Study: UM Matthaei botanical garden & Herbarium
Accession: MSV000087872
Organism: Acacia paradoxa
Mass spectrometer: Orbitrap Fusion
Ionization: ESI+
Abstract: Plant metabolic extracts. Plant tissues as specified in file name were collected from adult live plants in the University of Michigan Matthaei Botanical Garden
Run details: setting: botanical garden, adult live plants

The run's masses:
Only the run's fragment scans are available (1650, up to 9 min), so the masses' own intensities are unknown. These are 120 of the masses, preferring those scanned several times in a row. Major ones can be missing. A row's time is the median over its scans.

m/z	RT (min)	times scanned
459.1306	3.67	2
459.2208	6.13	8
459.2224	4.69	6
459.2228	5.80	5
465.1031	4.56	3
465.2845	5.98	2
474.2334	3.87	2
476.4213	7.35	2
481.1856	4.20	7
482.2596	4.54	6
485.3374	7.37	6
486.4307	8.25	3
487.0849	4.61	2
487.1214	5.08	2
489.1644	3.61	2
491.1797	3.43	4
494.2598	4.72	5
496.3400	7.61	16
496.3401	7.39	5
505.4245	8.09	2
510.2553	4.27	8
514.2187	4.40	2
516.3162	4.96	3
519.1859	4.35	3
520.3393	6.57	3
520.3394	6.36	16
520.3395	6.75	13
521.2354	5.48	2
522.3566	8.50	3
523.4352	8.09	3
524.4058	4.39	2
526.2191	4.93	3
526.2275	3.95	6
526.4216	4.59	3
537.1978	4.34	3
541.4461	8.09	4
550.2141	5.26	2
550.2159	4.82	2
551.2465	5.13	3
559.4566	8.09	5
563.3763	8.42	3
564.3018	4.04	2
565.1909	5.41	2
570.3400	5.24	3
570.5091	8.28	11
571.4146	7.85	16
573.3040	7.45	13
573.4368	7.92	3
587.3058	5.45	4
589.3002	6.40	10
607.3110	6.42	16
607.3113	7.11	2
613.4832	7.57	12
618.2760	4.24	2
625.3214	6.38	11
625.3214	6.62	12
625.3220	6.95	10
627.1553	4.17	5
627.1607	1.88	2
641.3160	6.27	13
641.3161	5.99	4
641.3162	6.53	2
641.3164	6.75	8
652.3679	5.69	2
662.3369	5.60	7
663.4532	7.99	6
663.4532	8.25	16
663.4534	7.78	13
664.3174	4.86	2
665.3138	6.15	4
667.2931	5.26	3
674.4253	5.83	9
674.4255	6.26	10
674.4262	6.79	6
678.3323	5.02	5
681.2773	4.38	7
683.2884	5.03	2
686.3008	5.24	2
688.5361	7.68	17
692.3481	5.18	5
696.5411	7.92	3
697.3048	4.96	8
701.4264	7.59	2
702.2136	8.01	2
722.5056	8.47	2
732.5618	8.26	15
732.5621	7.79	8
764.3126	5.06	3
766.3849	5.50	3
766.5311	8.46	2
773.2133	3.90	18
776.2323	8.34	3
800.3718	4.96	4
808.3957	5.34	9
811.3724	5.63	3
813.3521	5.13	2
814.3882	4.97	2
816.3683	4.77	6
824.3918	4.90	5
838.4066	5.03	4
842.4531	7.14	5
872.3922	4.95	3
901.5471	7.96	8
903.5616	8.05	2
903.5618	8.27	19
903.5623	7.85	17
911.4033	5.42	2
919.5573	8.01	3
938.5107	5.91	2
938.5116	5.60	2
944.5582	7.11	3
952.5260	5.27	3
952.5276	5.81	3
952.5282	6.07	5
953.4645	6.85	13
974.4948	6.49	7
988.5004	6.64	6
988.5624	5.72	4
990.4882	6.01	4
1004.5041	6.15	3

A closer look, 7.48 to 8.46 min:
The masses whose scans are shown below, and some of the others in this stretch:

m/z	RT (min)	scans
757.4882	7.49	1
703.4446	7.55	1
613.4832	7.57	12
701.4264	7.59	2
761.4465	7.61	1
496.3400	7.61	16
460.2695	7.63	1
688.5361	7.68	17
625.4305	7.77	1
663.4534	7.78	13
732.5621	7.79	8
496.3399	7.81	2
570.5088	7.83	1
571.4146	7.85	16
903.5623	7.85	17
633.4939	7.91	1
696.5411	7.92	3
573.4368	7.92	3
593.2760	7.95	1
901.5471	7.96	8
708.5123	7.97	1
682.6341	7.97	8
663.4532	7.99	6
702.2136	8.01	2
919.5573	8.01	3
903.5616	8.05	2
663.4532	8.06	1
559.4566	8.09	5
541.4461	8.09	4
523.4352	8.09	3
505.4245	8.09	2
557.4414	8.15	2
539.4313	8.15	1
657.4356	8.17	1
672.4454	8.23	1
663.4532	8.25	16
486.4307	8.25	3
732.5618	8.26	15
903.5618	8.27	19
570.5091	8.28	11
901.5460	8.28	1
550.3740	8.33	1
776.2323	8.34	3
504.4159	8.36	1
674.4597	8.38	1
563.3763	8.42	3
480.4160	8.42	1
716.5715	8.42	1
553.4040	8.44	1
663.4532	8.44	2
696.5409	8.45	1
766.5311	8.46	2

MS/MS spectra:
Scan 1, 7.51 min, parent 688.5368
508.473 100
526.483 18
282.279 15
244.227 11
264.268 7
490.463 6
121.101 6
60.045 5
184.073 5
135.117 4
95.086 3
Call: The ion is C38H74NO9+. Likely class: Sphingolipids.
Peak formulas, by exact mass:
60.045 C2H6NO+
135.117 C10H15+
244.227 C14H30NO2+
264.268 C18H34N+
282.279 C18H36NO+
490.463 C32H60NO2+
508.473 C32H62NO3+
526.483 C32H64NO4+

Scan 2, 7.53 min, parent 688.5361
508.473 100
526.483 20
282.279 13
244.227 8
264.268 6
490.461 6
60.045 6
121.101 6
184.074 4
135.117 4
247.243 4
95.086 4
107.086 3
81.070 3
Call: The ion is C38H74NO9+. Likely class: Sphingolipids.
Peak formulas, by exact mass:
60.045 C2H6NO+
135.117 C10H15+
244.227 C14H30NO2+
247.243 C18H31+
264.268 C18H34N+
282.279 C18H36NO+
490.461 C32H60NO2+
508.473 C32H62NO3+
526.483 C32H64NO4+

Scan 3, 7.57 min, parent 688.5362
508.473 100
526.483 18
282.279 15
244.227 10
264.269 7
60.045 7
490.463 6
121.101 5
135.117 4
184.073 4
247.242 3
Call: The ion is C38H74NO9+. Likely class: Sphingolipids.
Peak formulas, by exact mass:
60.045 C2H6NO+
244.227 C14H30NO2+
264.269 C18H34N+
282.279 C18H36NO+
490.463 C32H60NO2+
508.473 C32H62NO3+
526.483 C32H64NO4+

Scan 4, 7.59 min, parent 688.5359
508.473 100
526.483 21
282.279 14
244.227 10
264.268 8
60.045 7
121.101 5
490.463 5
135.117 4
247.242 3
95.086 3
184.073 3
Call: The ion is C38H74NO9+. Likely class: Sphingolipids.
Peak formulas, by exact mass:
60.045 C2H6NO+
244.227 C14H30NO2+
264.268 C18H34N+
282.279 C18H36NO+
490.463 C32H60NO2+
508.473 C32H62NO3+
526.483 C32H64NO4+

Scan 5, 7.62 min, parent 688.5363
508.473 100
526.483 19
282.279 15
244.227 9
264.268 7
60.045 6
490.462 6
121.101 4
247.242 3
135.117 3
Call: The ion is C38H74NO9+.
Peak formulas, by exact mass:
60.045 C2H6NO+
244.227 C14H30NO2+
264.268 C18H34N+
282.279 C18H36NO+
490.462 C32H60NO2+
508.473 C32H62NO3+
526.483 C32H64NO4+

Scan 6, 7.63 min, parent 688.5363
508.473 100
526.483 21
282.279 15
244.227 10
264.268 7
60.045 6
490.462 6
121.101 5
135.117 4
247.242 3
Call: The ion is C38H74NO9+. Likely class: Sphingolipids.
Peak formulas, by exact mass:
60.045 C2H6NO+
244.227 C14H30NO2+
264.268 C18H34N+
282.279 C18H36NO+
490.462 C32H60NO2+
508.473 C32H62NO3+
526.483 C32H64NO4+

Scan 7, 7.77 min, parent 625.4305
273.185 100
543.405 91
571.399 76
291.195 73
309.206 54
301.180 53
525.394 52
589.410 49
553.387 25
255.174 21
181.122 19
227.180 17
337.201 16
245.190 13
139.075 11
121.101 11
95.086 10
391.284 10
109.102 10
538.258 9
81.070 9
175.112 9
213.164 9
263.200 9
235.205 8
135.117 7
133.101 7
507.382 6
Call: Ion formula probably C35H61O9+.
Peak formulas, by exact mass:
81.070 C6H9+
95.086 C7H11+
109.102 C8H13+
133.101 C10H13+
135.117 C10H15+
139.075 C8H11O2+
175.112 C12H15O+
181.122 C11H17O2+
213.164 C16H21+
227.180 C17H23+
235.205 C16H27O+
245.190 C17H25O+
255.174 C18H23O+
263.200 C17H27O2+
273.185 C18H25O2+
291.195 C18H27O3+
301.180 C19H25O3+
309.206 C18H29O4+
337.201 C19H29O5+
391.284 C24H39O4+
507.382 C34H51O3+
525.394 C34H53O4+
543.405 C34H55O5+
553.387 C35H53O5+
571.399 C35H55O6+
589.410 C35H57O7+

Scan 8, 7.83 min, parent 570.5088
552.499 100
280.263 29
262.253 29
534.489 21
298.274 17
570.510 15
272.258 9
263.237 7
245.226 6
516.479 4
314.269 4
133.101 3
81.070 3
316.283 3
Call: The ion is C34H68NO5+. Likely class: Sphingolipids.
Peak formulas, by exact mass:
245.226 C18H29+
262.253 C18H32N+
263.237 C18H31O+
272.258 C16H34NO2+
280.263 C18H34NO+
298.274 C18H36NO2+
534.489 C34H64NO3+
552.499 C34H66NO4+
570.510 C34H68NO5+ (precursor)

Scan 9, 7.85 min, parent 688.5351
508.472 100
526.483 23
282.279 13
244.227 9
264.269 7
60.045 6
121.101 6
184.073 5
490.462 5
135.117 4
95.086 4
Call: The ion is C38H74NO9+. Likely class: Sphingolipids.
Peak formulas, by exact mass:
60.045 C2H6NO+
244.227 C14H30NO2+
264.269 C18H34N+
282.279 C18H36NO+
490.462 C32H60NO2+
508.472 C32H62NO3+
526.483 C32H64NO4+

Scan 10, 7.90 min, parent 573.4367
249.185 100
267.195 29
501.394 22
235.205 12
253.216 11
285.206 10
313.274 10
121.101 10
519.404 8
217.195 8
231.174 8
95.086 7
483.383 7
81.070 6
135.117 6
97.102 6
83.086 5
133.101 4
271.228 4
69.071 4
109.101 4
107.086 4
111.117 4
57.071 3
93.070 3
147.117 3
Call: Ranked ion formulas (unconfirmed): C32H61O8+, score 0.81. The first would be C32H60O8 as [M+H]+. Under C32H61O8+: assigned product ions: 519.404 C32H55O5+, 501.394 C32H53O4+, 483.383 C32H51O3+, 313.274 C19H37O3+, 285.206 C16H29O4+, 267.195 C16H27O3+, 253.216 C16H29O2+, 249.185 C16H25O2+, 235.205 C16H27O+, 231.174 C16H23O+, 217.195 C16H25+, 135.117 C10H15+, 133.101 C10H13+, 97.102 C7H13+, 95.086 C7H11+, 83.086 C6H11+, 81.070 C6H9+.

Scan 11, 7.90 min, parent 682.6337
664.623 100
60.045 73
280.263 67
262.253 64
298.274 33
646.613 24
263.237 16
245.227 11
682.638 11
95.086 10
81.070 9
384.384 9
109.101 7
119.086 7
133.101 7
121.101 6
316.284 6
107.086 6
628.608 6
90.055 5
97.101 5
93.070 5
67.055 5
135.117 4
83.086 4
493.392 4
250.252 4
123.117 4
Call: Likely formula C42H83NO5 ([M+H]+, ion C42H84NO5+).
Peak formulas, by exact mass:
60.045 C2H6NO+
67.055 C5H7+
81.070 C6H9+
83.086 C6H11+
90.055 C3H8NO2+
93.070 C7H9+
95.086 C7H11+
97.101 C7H13+
107.086 C8H11+
109.101 C8H13+
119.086 C9H11+
133.101 C10H13+
135.117 C10H15+
245.227 C18H29+
262.253 C18H32N+
263.237 C18H31O+
280.263 C18H34NO+
298.274 C18H36NO2+
316.284 C18H38NO3+
384.384 C24H50NO2+
646.613 C42H80NO3+
664.623 C42H82NO4+
682.638 C42H84NO5+ (precursor)

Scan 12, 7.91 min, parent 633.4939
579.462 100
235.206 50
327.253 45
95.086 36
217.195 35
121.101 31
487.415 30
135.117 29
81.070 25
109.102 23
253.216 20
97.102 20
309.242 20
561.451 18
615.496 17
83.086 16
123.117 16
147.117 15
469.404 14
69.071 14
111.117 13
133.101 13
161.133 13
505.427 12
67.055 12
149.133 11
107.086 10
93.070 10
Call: Likely formula C35H68O9 ([M+H]+, ion C35H69O9+).
Peak formulas, by exact mass:
67.055 C5H7+
69.071 C5H9+
81.070 C6H9+
83.086 C6H11+
93.070 C7H9+
95.086 C7H11+
97.102 C7H13+
107.086 C8H11+
109.102 C8H13+
111.117 C8H15+
123.117 C9H15+
133.101 C10H13+
135.117 C10H15+
147.117 C11H15+
149.133 C11H17+
161.133 C12H17+
217.195 C16H25+
235.206 C16H27O+
253.216 C16H29O2+
309.242 C19H33O3+
327.253 C19H35O4+
469.404 C32H53O2+
487.415 C32H55O3+
505.427 C32H57O4+
561.451 C35H61O5+
579.462 C35H63O6+

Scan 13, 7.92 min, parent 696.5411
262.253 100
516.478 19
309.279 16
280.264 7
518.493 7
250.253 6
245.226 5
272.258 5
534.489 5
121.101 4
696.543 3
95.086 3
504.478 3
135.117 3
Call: Likely formula C40H73NO8 ([M+H]+, ion C40H74NO8+). Likely class: Sphingolipids.
Peak formulas, by exact mass:
245.226 C18H29+
250.253 C17H32N+
262.253 C18H32N+
272.258 C16H34NO2+
280.264 C18H34NO+
309.279 C20H37O2+
516.478 C34H62NO2+
518.493 C34H64NO2+
534.489 C34H64NO3+
696.543 C40H74NO8+ (precursor)

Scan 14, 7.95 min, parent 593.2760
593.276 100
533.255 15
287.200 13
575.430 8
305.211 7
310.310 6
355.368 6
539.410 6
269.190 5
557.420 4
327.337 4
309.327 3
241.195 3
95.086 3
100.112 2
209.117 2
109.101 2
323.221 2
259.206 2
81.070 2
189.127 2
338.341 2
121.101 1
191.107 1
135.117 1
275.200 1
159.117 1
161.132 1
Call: Mass differences fit C2H4O2 to 533.255. By mass alone: 159.117 C12H15+, 135.117 C10H15+, 109.101 C8H13+, 100.112 C6H14N+, 95.086 C7H11+, 81.070 C6H9+.

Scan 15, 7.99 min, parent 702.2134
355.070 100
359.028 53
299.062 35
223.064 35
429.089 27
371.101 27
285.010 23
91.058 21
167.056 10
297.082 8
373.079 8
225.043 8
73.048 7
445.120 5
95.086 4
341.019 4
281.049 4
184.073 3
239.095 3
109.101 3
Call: Likely siloxane background ion.

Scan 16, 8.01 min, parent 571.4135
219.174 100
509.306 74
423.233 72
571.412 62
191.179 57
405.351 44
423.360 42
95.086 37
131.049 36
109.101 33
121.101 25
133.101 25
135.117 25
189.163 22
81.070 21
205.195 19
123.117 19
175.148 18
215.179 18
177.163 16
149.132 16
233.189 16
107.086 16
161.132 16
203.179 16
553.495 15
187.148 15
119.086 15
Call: By mass alone: 161.132 C12H17+, 149.132 C11H17+, 135.117 C10H15+, 133.101 C10H13+, 123.117 C9H15+, 119.086 C9H11+, 109.101 C8H13+, 107.086 C8H11+, 95.086 C7H11+, 81.070 C6H9+.

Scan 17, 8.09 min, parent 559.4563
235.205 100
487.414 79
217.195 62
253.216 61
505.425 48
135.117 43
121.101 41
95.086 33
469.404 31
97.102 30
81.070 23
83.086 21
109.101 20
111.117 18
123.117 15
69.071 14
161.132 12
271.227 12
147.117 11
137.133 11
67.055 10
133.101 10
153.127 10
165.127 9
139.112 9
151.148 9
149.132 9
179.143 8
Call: Likely formula C32H62O7 ([M+H]+, ion C32H63O7+).
Structure candidates for C32H62O7 [M+H]+, most likely first:
O=C(O)CCCCCCCCC(O)CCCCCCOC(=O)CCCCCCCCC(O)CCCCCCO 0.17
O=C(O)CCCCCCCCC(CCCCCCO)OC(=O)CCCCCCCCC(O)CCCCCCO 0.06
other 0.77
Peak formulas, by exact mass:
67.055 C5H7+
69.071 C5H9+
81.070 C6H9+
83.086 C6H11+
95.086 C7H11+
97.102 C7H13+
109.101 C8H13+
111.117 C8H15+
123.117 C9H15+
133.101 C10H13+
135.117 C10H15+
137.133 C10H17+
139.112 C9H15O+
147.117 C11H15+
149.132 C11H17+
151.148 C11H19+
153.127 C10H17O+
161.132 C12H17+
165.127 C11H17O+
179.143 C12H19O+
217.195 C16H25+
235.205 C16H27O+
253.216 C16H29O2+
271.227 C16H31O3+
469.404 C32H53O2+
487.414 C32H55O3+
505.425 C32H57O4+

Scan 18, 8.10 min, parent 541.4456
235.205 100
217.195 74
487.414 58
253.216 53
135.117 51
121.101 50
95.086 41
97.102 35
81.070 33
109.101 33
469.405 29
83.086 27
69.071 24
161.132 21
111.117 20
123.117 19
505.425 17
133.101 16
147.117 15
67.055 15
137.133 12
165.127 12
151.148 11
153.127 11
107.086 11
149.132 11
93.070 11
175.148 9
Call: Appears at about the same time as scan 17, and together they fit one molecule, C32H62O7, as [M+H]+ there and [M+H-H2O]+ here. The ion is then C32H61O6+.
Peak formulas, by exact mass:
67.055 C5H7+
69.071 C5H9+
81.070 C6H9+
83.086 C6H11+
93.070 C7H9+
95.086 C7H11+
97.102 C7H13+
107.086 C8H11+
109.101 C8H13+
111.117 C8H15+
123.117 C9H15+
133.101 C10H13+
135.117 C10H15+
137.133 C10H17+
147.117 C11H15+
149.132 C11H17+
151.148 C11H19+
153.127 C10H17O+
161.132 C12H17+
165.127 C11H17O+
175.148 C13H19+
217.195 C16H25+
235.205 C16H27O+
253.216 C16H29O2+
469.405 C32H53O2+
487.414 C32H55O3+
505.425 C32H57O4+

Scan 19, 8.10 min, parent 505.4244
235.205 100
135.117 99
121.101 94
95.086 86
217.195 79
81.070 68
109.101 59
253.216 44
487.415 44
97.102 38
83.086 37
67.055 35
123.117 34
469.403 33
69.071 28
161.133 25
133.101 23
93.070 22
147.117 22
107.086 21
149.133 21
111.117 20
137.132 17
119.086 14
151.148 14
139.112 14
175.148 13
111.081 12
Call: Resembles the [M+H]+ spectrum of Panaxadiol (CC1(C)CCCC(C)(C2CCC3(C)C2C(O)CC2C4(C)CCC(O)C(C)(C)C4CCC23C)O1, m/z 461.3989); the precursor differs by +C2H4O. So [M+H]+ of C32H56O4. The link is tentative.
Peak formulas, by exact mass:
67.055 C5H7+
69.071 C5H9+
81.070 C6H9+
83.086 C6H11+
93.070 C7H9+
95.086 C7H11+
97.102 C7H13+
107.086 C8H11+
109.101 C8H13+
111.081 C7H11O+
119.086 C9H11+
123.117 C9H15+
133.101 C10H13+
135.117 C10H15+
137.132 C10H17+
139.112 C9H15O+
147.117 C11H15+
149.133 C11H17+
161.133 C12H17+
175.148 C13H19+
217.195 C16H25+
235.205 C16H27O+
469.403 C32H53O2+
487.415 C32H55O3+

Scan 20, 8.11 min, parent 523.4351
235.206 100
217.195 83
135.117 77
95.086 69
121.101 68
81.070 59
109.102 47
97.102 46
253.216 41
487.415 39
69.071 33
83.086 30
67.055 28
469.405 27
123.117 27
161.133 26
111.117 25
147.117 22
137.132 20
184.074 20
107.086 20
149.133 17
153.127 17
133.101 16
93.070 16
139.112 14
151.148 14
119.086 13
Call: Appears at about the same time as scan 17, and together they fit one molecule, C32H62O7, as [M+H]+ there and [M+H-2H2O]+ here. That would make the ion C32H59O5+.
Peak formulas, by exact mass:
67.055 C5H7+
69.071 C5H9+
81.070 C6H9+
83.086 C6H11+
93.070 C7H9+
95.086 C7H11+
97.102 C7H13+
107.086 C8H11+
109.102 C8H13+
111.117 C8H15+
119.086 C9H11+
123.117 C9H15+
133.101 C10H13+
135.117 C10H15+
137.132 C10H17+
139.112 C9H15O+
147.117 C11H15+
149.133 C11H17+
151.148 C11H19+
153.127 C10H17O+
161.133 C12H17+
217.195 C16H25+
235.206 C16H27O+
253.216 C16H29O2+
469.405 C32H53O2+
487.415 C32H55O3+

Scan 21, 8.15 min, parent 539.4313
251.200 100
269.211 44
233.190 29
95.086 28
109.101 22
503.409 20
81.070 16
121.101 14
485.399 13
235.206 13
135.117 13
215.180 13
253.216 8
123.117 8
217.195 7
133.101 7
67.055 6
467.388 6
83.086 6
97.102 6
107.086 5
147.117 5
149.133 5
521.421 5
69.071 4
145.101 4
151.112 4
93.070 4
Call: Ion formula probably C32H59O6+.
Peak formulas, by exact mass:
67.055 C5H7+
69.071 C5H9+
81.070 C6H9+
83.086 C6H11+
95.086 C7H11+
97.102 C7H13+
107.086 C8H11+
109.101 C8H13+
123.117 C9H15+
133.101 C10H13+
135.117 C10H15+
147.117 C11H15+
149.133 C11H17+
215.180 C16H23+
217.195 C16H25+
233.190 C16H25O+
235.206 C16H27O+
251.200 C16H27O2+
253.216 C16H29O2+
269.211 C16H29O3+
467.388 C32H51O2+
485.399 C32H53O3+
503.409 C32H55O4+
521.421 C32H57O5+

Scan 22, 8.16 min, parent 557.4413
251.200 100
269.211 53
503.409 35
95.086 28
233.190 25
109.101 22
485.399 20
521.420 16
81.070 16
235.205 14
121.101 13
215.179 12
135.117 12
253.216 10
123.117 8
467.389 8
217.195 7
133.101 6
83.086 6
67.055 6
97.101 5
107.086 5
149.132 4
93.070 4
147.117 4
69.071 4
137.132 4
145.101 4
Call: Likely formula C32H60O7 ([M+H]+, ion C32H61O7+).
Peak formulas, by exact mass:
67.055 C5H7+
81.070 C6H9+
83.086 C6H11+
93.070 C7H9+
95.086 C7H11+
97.101 C7H13+
107.086 C8H11+
109.101 C8H13+
123.117 C9H15+
133.101 C10H13+
135.117 C10H15+
147.117 C11H15+
149.132 C11H17+
215.179 C16H23+
217.195 C16H25+
233.190 C16H25O+
235.205 C16H27O+
251.200 C16H27O2+
253.216 C16H29O2+
269.211 C16H29O3+
467.389 C32H51O2+
485.399 C32H53O3+
503.409 C32H55O4+
521.420 C32H57O5+

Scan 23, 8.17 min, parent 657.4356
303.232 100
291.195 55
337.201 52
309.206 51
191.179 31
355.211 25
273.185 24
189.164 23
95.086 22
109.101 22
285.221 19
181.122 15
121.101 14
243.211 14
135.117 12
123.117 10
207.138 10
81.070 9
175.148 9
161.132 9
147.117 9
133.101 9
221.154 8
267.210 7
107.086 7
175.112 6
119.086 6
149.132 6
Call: Ion formula probably C39H61O8+.
Peak formulas, by exact mass:
81.070 C6H9+
95.086 C7H11+
107.086 C8H11+
109.101 C8H13+
119.086 C9H11+
123.117 C9H15+
133.101 C10H13+
135.117 C10H15+
147.117 C11H15+
149.132 C11H17+
161.132 C12H17+
175.112 C12H15O+
175.148 C13H19+
181.122 C11H17O2+
189.164 C14H21+
191.179 C14H23+
207.138 C13H19O2+
221.154 C14H21O2+
243.211 C18H27+
267.210 C20H27+
273.185 C18H25O2+
285.221 C20H29O+
291.195 C18H27O3+
303.232 C20H31O2+
309.206 C18H29O4+
337.201 C19H29O5+
355.211 C19H31O6+

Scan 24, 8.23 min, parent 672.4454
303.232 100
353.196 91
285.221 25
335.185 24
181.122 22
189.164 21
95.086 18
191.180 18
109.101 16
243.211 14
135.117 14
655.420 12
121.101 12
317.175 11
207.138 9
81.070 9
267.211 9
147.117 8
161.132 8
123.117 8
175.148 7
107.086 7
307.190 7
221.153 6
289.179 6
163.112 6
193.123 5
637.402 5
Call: Mass differences fit NH3 to 655.420. Ranked ion formulas (unconfirmed): C39H62NO8+, score 0.73. Under C39H62NO8+: peaks explained: 655.420 C39H59O8+, 353.196 C19H29O6+, 335.185 C19H27O5+, 317.175 C19H25O4+, 307.190 C18H27O4+, 303.232 C20H31O2+, 289.179 C18H25O3+, 285.221 C20H29O+, 267.211 C20H27+, 243.211 C18H27+, 221.153 C14H21O2+, 207.138 C13H19O2+, 193.123 C12H17O2+, 191.180 C14H23+, 189.164 C14H21+, 181.122 C11H17O2+, 175.148 C13H19+, 163.112 C11H15O+, 161.132 C12H17+, 147.117 C11H15+, 135.117 C10H15+, 123.117 C9H15+, 109.101 C8H13+, 107.086 C8H11+, 95.086 C7H11+, 81.070 C6H9+.

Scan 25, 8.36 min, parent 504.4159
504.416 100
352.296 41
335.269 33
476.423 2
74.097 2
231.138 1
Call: Ranked ion formulas (unconfirmed): C30H54N3O3+, score 0.43.

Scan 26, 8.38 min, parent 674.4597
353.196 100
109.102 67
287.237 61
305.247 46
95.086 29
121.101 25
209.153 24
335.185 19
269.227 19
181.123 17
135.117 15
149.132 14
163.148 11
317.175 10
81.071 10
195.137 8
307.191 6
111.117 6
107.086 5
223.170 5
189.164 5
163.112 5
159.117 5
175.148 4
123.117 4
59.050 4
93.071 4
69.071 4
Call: By mass alone: 163.148 C12H19+, 163.112 C11H15O+, 149.132 C11H17+, 135.117 C10H15+, 111.117 C8H15+, 109.102 C8H13+, 107.086 C8H11+, 95.086 C7H11+, 81.071 C6H9+. Ranked ion formulas (unconfirmed): C32H69NO11P+, score 0.16; C39H64NO8+, score 0.10.

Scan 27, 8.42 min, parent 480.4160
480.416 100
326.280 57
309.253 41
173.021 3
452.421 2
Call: Ranked ion formulas (unconfirmed): C28H54N3O3+, score 0.54. The first would be C28H53N3O3 as [M+H]+. Under C28H54N3O3+: fragments: 326.280 C18H36N3O2+, 309.253 C18H33N2O2+.

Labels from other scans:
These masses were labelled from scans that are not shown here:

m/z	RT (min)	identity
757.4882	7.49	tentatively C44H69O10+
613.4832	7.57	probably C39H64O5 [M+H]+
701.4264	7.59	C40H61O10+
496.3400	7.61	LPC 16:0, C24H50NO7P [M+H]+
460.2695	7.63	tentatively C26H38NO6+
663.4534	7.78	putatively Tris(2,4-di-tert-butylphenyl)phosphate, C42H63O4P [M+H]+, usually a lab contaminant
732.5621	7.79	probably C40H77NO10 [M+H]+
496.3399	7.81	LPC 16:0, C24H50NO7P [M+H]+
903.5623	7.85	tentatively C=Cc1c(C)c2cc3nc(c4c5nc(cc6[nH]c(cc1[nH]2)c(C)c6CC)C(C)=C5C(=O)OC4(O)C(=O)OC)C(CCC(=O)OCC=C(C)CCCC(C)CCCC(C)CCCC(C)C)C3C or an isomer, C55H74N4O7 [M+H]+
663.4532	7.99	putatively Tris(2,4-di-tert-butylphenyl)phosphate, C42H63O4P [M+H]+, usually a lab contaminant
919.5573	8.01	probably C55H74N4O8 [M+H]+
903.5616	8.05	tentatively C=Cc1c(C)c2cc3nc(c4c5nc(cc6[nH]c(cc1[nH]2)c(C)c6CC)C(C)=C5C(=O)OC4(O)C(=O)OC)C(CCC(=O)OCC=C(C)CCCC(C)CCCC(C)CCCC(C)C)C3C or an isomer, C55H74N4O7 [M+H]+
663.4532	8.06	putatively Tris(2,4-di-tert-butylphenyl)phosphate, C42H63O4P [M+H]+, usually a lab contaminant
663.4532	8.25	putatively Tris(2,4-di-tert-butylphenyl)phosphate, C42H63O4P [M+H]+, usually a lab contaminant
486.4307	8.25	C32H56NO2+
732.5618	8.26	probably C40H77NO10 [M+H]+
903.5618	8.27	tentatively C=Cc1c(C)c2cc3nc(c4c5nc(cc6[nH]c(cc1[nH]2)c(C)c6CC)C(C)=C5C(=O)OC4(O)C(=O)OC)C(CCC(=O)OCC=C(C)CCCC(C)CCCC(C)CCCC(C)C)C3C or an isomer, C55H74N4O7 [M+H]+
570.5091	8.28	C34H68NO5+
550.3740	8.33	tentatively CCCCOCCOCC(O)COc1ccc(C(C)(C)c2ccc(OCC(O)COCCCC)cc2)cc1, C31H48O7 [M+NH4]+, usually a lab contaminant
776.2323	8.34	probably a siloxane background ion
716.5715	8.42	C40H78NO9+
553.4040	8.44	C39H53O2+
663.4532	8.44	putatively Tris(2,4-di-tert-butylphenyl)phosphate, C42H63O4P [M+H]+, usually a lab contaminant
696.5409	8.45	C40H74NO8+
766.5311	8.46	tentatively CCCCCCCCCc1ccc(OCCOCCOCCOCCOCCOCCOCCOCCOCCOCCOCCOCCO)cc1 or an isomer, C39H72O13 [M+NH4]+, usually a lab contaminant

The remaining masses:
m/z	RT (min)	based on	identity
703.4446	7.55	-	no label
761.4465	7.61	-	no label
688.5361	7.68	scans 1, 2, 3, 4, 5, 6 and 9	C38H74NO9+
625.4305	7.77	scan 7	tentatively C35H61O9+
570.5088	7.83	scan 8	C34H68NO5+
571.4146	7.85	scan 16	no label
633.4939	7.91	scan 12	probably C35H68O9 [M+H]+
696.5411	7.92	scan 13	probably C40H73NO8 [M+H]+
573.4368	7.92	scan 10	no label
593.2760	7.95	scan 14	no label
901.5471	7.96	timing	probably [M+H-H2O]+ of the molecule that gives 919.5573 (C55H74N4O8)
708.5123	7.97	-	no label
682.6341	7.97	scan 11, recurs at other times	probably C42H83NO5 [M+H]+ (perhaps background, or a peak's tail)
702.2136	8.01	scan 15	probably a siloxane background ion
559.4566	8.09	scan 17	probably C32H62O7 [M+H]+
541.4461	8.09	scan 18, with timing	probably [M+H-H2O]+ of the molecule that gives 559.4566 (C32H62O7)
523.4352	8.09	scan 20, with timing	probably [M+H-2H2O]+ of the molecule that gives 559.4566 (C32H62O7)
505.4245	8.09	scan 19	probably C32H56O4 [M+H]+
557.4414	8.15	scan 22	probably C32H60O7 [M+H]+
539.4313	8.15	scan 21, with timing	probably [M+H-H2O]+ of the molecule that gives 557.4414 (C32H60O7)
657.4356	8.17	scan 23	tentatively C39H61O8+
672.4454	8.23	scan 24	no label
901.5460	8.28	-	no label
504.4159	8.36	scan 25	no label
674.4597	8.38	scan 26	no label
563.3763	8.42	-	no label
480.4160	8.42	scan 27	no label

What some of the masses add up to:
- At 8.01 min, 2 masses probably come from one molecule, C55H74N4O8: 919.5573 [M+H]+ and 901.5471 [M+H-H2O]+.
- At 8.09 min, 3 masses probably come from one molecule, C32H62O7: 559.4566 [M+H]+, 541.4461 [M+H-H2O]+ and 523.4352 [M+H-2H2O]+.
- At 8.15 min, 2 masses probably come from one molecule, C32H60O7: 557.4414 [M+H]+ and 539.4313 [M+H-H2O]+.